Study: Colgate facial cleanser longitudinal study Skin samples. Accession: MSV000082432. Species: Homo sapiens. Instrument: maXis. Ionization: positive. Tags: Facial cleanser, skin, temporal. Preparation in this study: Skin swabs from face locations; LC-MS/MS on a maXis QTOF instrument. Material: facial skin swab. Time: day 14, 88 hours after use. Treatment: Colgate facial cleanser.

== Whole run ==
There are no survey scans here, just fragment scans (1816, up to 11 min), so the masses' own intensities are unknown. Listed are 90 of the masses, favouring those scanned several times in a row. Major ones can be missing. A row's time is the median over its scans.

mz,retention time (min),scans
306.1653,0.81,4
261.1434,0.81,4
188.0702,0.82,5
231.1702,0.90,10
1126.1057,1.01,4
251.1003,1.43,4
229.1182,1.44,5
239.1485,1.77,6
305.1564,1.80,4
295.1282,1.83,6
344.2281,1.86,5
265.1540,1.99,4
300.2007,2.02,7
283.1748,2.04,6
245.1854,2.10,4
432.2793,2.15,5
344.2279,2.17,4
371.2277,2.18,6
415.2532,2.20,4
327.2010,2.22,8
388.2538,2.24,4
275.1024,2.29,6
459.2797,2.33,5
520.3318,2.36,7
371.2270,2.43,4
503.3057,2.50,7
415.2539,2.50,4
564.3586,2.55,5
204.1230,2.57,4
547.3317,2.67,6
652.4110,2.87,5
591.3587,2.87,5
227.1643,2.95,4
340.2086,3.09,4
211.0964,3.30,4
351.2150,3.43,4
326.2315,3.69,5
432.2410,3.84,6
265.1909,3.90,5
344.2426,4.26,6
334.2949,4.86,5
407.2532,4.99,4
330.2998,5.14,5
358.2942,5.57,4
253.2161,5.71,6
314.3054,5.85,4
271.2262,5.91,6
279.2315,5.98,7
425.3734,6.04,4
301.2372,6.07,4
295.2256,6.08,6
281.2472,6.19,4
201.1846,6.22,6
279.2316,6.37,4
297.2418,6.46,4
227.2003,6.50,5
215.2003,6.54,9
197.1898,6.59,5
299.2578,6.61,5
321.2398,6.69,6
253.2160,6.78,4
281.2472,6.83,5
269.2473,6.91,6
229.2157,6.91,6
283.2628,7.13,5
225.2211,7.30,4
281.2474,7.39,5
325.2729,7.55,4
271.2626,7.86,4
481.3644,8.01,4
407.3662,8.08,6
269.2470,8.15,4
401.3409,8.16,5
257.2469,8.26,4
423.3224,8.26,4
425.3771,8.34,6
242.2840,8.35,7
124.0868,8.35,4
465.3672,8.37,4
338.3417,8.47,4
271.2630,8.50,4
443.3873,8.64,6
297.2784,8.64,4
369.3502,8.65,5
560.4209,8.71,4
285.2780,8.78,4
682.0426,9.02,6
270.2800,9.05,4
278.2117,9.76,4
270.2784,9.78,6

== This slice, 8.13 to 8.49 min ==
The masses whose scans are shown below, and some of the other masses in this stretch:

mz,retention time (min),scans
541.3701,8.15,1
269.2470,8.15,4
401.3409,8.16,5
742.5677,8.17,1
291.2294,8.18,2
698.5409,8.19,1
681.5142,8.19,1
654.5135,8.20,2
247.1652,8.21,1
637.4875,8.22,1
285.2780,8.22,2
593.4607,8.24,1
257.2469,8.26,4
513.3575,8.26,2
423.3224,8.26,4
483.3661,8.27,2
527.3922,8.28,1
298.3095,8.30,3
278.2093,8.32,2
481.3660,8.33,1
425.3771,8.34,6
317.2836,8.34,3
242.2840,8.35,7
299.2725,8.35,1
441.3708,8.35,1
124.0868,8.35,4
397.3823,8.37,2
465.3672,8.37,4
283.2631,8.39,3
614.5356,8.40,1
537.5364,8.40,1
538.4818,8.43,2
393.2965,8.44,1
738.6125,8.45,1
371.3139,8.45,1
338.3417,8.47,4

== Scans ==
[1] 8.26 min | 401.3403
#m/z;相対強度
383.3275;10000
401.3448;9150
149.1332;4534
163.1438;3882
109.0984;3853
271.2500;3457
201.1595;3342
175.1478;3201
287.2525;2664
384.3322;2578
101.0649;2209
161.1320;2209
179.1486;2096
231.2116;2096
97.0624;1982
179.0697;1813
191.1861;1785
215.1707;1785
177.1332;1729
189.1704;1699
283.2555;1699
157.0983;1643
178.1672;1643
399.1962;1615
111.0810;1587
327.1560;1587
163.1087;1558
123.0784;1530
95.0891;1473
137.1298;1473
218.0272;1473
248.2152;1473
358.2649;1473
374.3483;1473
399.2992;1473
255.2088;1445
Losses from the precursor: H2O to 383.3275. Small ions: 161.1320 C12H17+, 149.1332 C11H17+, 111.0810 C7H11O+.

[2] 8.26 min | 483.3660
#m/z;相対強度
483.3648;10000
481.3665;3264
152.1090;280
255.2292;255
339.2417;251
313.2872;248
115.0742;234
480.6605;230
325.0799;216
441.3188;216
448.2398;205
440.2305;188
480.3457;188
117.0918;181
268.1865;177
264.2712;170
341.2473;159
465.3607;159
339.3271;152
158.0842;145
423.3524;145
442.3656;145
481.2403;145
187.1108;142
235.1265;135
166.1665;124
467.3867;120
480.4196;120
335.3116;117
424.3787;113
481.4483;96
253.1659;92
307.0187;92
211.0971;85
Ion formula probably C28H51O6+. This scan alone may not settle the call.

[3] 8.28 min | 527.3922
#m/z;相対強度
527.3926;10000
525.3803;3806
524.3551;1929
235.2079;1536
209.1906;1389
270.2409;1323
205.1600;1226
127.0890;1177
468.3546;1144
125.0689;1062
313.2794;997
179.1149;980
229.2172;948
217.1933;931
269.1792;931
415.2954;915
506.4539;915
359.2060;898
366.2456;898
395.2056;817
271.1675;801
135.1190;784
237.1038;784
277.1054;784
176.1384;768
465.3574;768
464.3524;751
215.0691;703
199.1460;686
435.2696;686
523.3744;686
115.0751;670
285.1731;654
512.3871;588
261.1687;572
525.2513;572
Unassigned.

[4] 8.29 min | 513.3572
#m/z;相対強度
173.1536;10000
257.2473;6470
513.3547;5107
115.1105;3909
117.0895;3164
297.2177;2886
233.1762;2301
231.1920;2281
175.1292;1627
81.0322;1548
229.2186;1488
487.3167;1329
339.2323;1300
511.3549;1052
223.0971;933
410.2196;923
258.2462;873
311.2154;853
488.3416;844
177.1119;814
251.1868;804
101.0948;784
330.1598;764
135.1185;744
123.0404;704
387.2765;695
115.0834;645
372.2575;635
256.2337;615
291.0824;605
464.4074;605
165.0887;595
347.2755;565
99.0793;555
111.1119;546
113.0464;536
Ion formula probably C32H49O5+. This scan alone may not settle the call. Confidence 0.69.
Assigned peaks: 81.0322 = C5H5O+; 99.0793 = C6H11O+; 101.0948 = C6H13O+; 115.1105 = C7H15O+; 117.0895 = C6H13O2+; 173.1536 = C10H21O2+; 223.0971 = C12H15O4+; 233.1762 = C12H25O4+; 251.1868 = C12H27O5+; 257.2473 = C16H33O2+; 339.2323 = C23H31O2+; 347.2755 = C26H35+; 513.3547 = C32H49O5+ (precursor)

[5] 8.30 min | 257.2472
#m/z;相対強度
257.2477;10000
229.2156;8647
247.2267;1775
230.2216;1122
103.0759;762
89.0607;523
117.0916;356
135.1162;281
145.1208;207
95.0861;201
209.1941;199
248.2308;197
Tentatively Ethyl myristate, CCCCCCCCCCCCCC(=O)OCC or a related isomer (C16H32O2, [M+H]+). Confidence 0.69. Likely class: Fatty Acyls.
Assigned peaks: 103.0759 = C5H11O2+; 117.0916 = C6H13O2+; 229.2156 = C14H29O2+ (C2H4 lost); 257.2477 = C16H33O2+ (precursor)

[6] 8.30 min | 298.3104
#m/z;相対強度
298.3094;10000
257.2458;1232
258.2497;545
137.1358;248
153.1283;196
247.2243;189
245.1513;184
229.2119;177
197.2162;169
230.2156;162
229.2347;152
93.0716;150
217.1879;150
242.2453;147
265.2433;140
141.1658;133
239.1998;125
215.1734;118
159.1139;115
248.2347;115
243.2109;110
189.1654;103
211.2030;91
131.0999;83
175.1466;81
Ion formula C19H40NO+; adduct and structure open. This scan alone may not settle the call.

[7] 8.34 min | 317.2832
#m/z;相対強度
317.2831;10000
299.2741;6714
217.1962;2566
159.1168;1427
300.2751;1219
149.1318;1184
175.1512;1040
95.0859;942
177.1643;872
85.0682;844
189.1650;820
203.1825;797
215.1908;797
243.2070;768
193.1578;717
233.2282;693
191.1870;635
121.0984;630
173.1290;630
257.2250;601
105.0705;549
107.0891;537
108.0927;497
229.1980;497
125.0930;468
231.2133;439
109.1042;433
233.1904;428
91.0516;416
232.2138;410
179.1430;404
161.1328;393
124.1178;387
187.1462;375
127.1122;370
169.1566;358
Ion formula C22H37O+; adduct and structure open. This scan alone may not settle the call. Confidence 0.92.
Assigned peaks: 95.0859 = C7H11+; 105.0705 = C8H9+; 127.1122 = C8H15O+; 149.1318 = C11H17+; 159.1168 = C12H15+; 161.1328 = C12H17+; 177.1643 = C13H21+; 179.1430 = C12H19O+; 189.1650 = C14H21+; 193.1578 = C13H21O+; 217.1962 = C16H25+; 233.1904 = C16H25O+ (C6H12 lost); 257.2250 = C19H29+ (C3H8O lost); 299.2741 = C22H35+ (H2O lost); 317.2831 = C22H37O+ (precursor)

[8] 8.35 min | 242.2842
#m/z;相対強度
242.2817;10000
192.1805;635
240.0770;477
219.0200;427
Ion formula C16H36N+; adduct and structure open.

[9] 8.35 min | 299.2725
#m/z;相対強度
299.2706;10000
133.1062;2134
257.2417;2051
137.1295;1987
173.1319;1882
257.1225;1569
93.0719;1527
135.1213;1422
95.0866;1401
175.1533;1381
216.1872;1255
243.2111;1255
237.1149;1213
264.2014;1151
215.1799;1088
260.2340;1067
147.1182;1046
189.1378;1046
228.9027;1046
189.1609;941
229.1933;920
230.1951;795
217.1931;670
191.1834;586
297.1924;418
Ion formula probably C22H35+.

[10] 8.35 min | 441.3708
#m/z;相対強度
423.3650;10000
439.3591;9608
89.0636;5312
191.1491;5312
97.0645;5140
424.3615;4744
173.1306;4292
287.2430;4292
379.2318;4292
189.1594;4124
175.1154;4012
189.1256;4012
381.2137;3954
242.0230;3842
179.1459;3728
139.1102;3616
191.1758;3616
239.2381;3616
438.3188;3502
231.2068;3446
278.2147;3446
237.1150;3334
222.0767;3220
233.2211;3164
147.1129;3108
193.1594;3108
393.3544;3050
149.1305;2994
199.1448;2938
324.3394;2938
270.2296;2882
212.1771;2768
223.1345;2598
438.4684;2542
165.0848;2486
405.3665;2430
Ion formula C30H49O2+; adduct and structure open. Much of the strong signal is not assigned to this ion.

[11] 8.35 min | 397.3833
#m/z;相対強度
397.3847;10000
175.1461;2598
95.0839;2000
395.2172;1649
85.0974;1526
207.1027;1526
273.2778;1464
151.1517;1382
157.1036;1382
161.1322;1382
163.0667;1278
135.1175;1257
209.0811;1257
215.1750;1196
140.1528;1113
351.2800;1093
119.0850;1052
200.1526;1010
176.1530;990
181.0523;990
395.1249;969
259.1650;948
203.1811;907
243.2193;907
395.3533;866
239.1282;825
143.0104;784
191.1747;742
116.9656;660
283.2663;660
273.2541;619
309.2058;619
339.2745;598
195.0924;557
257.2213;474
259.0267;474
Ion formula probably C29H49+. This scan alone may not settle the call. Much of the strong signal is not assigned to this ion.

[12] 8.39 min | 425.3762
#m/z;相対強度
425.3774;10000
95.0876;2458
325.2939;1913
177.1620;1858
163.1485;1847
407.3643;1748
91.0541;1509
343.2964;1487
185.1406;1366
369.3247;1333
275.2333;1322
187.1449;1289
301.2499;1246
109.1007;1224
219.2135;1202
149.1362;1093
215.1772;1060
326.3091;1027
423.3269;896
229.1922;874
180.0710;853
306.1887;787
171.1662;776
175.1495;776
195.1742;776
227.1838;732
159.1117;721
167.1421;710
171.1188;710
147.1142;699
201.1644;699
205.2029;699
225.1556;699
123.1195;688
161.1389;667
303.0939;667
Ion formula probably C30H49O+.

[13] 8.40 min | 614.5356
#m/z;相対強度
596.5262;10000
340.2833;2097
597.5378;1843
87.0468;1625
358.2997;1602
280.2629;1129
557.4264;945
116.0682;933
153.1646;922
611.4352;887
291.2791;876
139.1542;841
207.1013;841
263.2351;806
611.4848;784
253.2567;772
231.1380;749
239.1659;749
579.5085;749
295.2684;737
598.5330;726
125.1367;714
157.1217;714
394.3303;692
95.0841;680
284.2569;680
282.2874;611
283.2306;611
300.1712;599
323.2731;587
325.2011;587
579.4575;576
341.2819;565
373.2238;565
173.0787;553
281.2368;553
Ion formula probably C36H72NO6+. Confidence 0.82.
Assigned peaks: 95.0841 = C7H11+; 153.1646 = C11H21+; 157.1217 = C9H17O2+; 207.1013 = C12H15O3+; 231.1380 = C15H19O2+; 263.2351 = C18H31O+; 280.2629 = C18H34NO+; 284.2569 = C17H34NO2+; 323.2731 = C24H35+; 325.2011 = C18H29O5+; 340.2833 = C20H38NO3+; 596.5262 = C36H70NO5+ (H2O lost)

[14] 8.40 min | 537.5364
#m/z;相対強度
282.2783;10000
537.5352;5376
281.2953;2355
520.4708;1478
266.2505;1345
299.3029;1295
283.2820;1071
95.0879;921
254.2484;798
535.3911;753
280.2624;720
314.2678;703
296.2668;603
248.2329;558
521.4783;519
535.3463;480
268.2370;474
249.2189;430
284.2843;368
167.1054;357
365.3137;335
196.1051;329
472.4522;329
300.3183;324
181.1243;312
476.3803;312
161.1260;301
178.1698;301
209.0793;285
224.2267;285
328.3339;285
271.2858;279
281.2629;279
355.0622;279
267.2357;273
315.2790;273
Likely formula C34H68N2O2 ([M+H]+, ion C34H69N2O2+). This scan alone may not settle the call. Confidence 0.76.
Assigned peaks: 249.2189 = C17H29O+; 254.2484 = C16H32NO+; 280.2624 = C18H34NO+; 281.2953 = C18H37N2+; 282.2783 = C18H36NO+; 299.3029 = C18H39N2O+; 537.5352 = C34H69N2O2+ (precursor)
Possible structures for C34H68N2O2 [M+H]+ (probability): 15% N-[2-(hexadecanoylamino)ethyl]hexadecanamide, CCCCCCCCCCCCCCCC(=O)NCCNC(=O)CCCCCCCCCCCCCCC; 3% 2-hexyl-N-[2-(2-hexyldecanoylamino)ethyl]decanamide, CCCCCCCCC(CCCCCC)C(=O)NCCNC(=O)C(CCCCCC)CCCCCCCC; 82% none of these

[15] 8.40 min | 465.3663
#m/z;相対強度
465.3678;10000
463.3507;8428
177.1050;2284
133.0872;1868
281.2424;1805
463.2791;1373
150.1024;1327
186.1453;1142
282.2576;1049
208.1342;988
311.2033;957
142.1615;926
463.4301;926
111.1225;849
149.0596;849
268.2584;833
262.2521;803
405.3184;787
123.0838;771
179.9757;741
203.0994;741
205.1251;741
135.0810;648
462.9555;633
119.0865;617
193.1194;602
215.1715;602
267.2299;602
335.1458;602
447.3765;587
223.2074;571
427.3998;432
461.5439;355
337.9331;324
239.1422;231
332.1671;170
Ion formula probably C30H50NaO2+. This ion alone may not settle the call.

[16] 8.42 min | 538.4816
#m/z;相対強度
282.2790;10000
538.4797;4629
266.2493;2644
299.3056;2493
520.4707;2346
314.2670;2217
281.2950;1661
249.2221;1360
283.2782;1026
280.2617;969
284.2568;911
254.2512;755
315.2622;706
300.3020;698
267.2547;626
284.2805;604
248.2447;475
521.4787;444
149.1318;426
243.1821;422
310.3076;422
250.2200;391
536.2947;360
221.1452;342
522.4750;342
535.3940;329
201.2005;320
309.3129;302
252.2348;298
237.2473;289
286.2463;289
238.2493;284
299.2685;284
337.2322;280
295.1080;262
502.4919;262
Ion formula C33H64NO4+; adduct and structure open. Confidence 0.99.
Assigned peaks: 149.1318 = C11H17+; 249.2221 = C17H29O+; 266.2493 = C17H32NO+; 280.2617 = C18H34NO+; 282.2790 = C18H36NO+; 284.2568 = C17H34NO2+; 310.3076 = C20H40NO+; 314.2670 = C18H36NO3+; 520.4707 = C33H62NO3+ (H2O lost); 538.4797 = C33H64NO4+ (precursor)

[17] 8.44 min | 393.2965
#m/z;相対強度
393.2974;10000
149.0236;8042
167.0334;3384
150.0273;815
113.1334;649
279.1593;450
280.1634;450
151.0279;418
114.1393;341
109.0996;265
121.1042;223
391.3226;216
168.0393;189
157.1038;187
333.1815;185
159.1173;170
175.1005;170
Likely formula C22H42O4 ([M+Na]+, ion C22H42NaO4+).

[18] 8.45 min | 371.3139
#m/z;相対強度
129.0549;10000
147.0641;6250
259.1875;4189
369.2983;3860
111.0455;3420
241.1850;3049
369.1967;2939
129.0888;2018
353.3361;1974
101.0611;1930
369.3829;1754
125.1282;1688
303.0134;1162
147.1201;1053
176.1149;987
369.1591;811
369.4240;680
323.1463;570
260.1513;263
Appears at about the same time as scan 17, and together they fit one molecule, C22H42O4, as [M+Na]+ there and [M+H]+ here. The ion is then C22H43O4+.

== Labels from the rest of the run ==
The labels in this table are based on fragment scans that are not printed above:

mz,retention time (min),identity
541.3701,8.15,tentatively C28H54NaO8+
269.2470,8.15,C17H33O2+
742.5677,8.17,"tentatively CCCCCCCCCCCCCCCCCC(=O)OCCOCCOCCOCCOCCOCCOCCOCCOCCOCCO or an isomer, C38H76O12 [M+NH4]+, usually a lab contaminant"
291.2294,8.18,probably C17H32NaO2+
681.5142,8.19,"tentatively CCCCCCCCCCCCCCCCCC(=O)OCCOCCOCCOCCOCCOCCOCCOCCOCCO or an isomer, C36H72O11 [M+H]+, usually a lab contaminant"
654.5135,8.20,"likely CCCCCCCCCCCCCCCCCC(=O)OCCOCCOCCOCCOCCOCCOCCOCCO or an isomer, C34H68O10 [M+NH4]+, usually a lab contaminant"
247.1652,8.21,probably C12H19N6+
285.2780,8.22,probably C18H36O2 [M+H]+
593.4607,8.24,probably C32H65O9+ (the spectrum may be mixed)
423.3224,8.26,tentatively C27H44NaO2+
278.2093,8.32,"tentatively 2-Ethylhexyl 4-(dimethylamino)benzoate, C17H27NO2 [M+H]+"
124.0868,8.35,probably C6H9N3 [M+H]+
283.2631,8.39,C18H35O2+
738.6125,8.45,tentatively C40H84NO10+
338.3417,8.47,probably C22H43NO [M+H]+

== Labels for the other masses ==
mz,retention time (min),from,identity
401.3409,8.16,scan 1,not assigned
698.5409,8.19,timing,"probably [M+NH4]+ of the molecule that gives 681.5142 (C36H72O11), usually a lab contaminant"
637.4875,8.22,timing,"probably [M+H]+ of the molecule that gives 654.5135 (C34H68O10), usually a lab contaminant"
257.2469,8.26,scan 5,"tentatively Ethyl myristate or an isomer, C16H32O2 [M+H]+"
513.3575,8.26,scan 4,tentatively C32H49O5+
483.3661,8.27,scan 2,tentatively C28H51O6+
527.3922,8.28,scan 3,not assigned
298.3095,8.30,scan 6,probably C19H40NO+
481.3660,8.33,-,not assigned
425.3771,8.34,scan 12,tentatively C30H49O+
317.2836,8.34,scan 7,probably C22H37O+
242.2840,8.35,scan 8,probably C16H36N+
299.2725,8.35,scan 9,tentatively C22H35+
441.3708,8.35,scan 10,probably C30H49O2+ (the spectrum may be mixed)
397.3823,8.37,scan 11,tentatively C29H49+ (the spectrum may be mixed)
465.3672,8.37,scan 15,tentatively C30H50NaO2+
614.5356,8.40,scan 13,tentatively C36H72NO6+
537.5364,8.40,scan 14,probably C34H68N2O2 [M+H]+
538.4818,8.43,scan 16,C33H64NO4+
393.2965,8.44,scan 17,probably C22H42O4 [M+Na]+
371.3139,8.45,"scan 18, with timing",probably [M+H]+ of the molecule that gives 393.2965 (C22H42O4)

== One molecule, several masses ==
- At 8.19 min, 2 masses probably come from one molecule, tentatively CCCCCCCCCCCCCCCCCC(=O)OCCOCCOCCOCCOCCOCCOCCOCCOCCO or an isomer (C36H72O11), usually a lab contaminant: 681.5142 [M+H]+ and 698.5409 [M+NH4]+.
- At 8.20 min, 2 masses probably come from one molecule, likely CCCCCCCCCCCCCCCCCC(=O)OCCOCCOCCOCCOCCOCCOCCOCCO or an isomer (C34H68O10), usually a lab contaminant: 654.5135 [M+NH4]+ and 637.4875 [M+H]+.
- At 8.44 min, 2 masses probably come from one molecule, C22H42O4: 393.2965 [M+Na]+ and 371.3139 [M+H]+.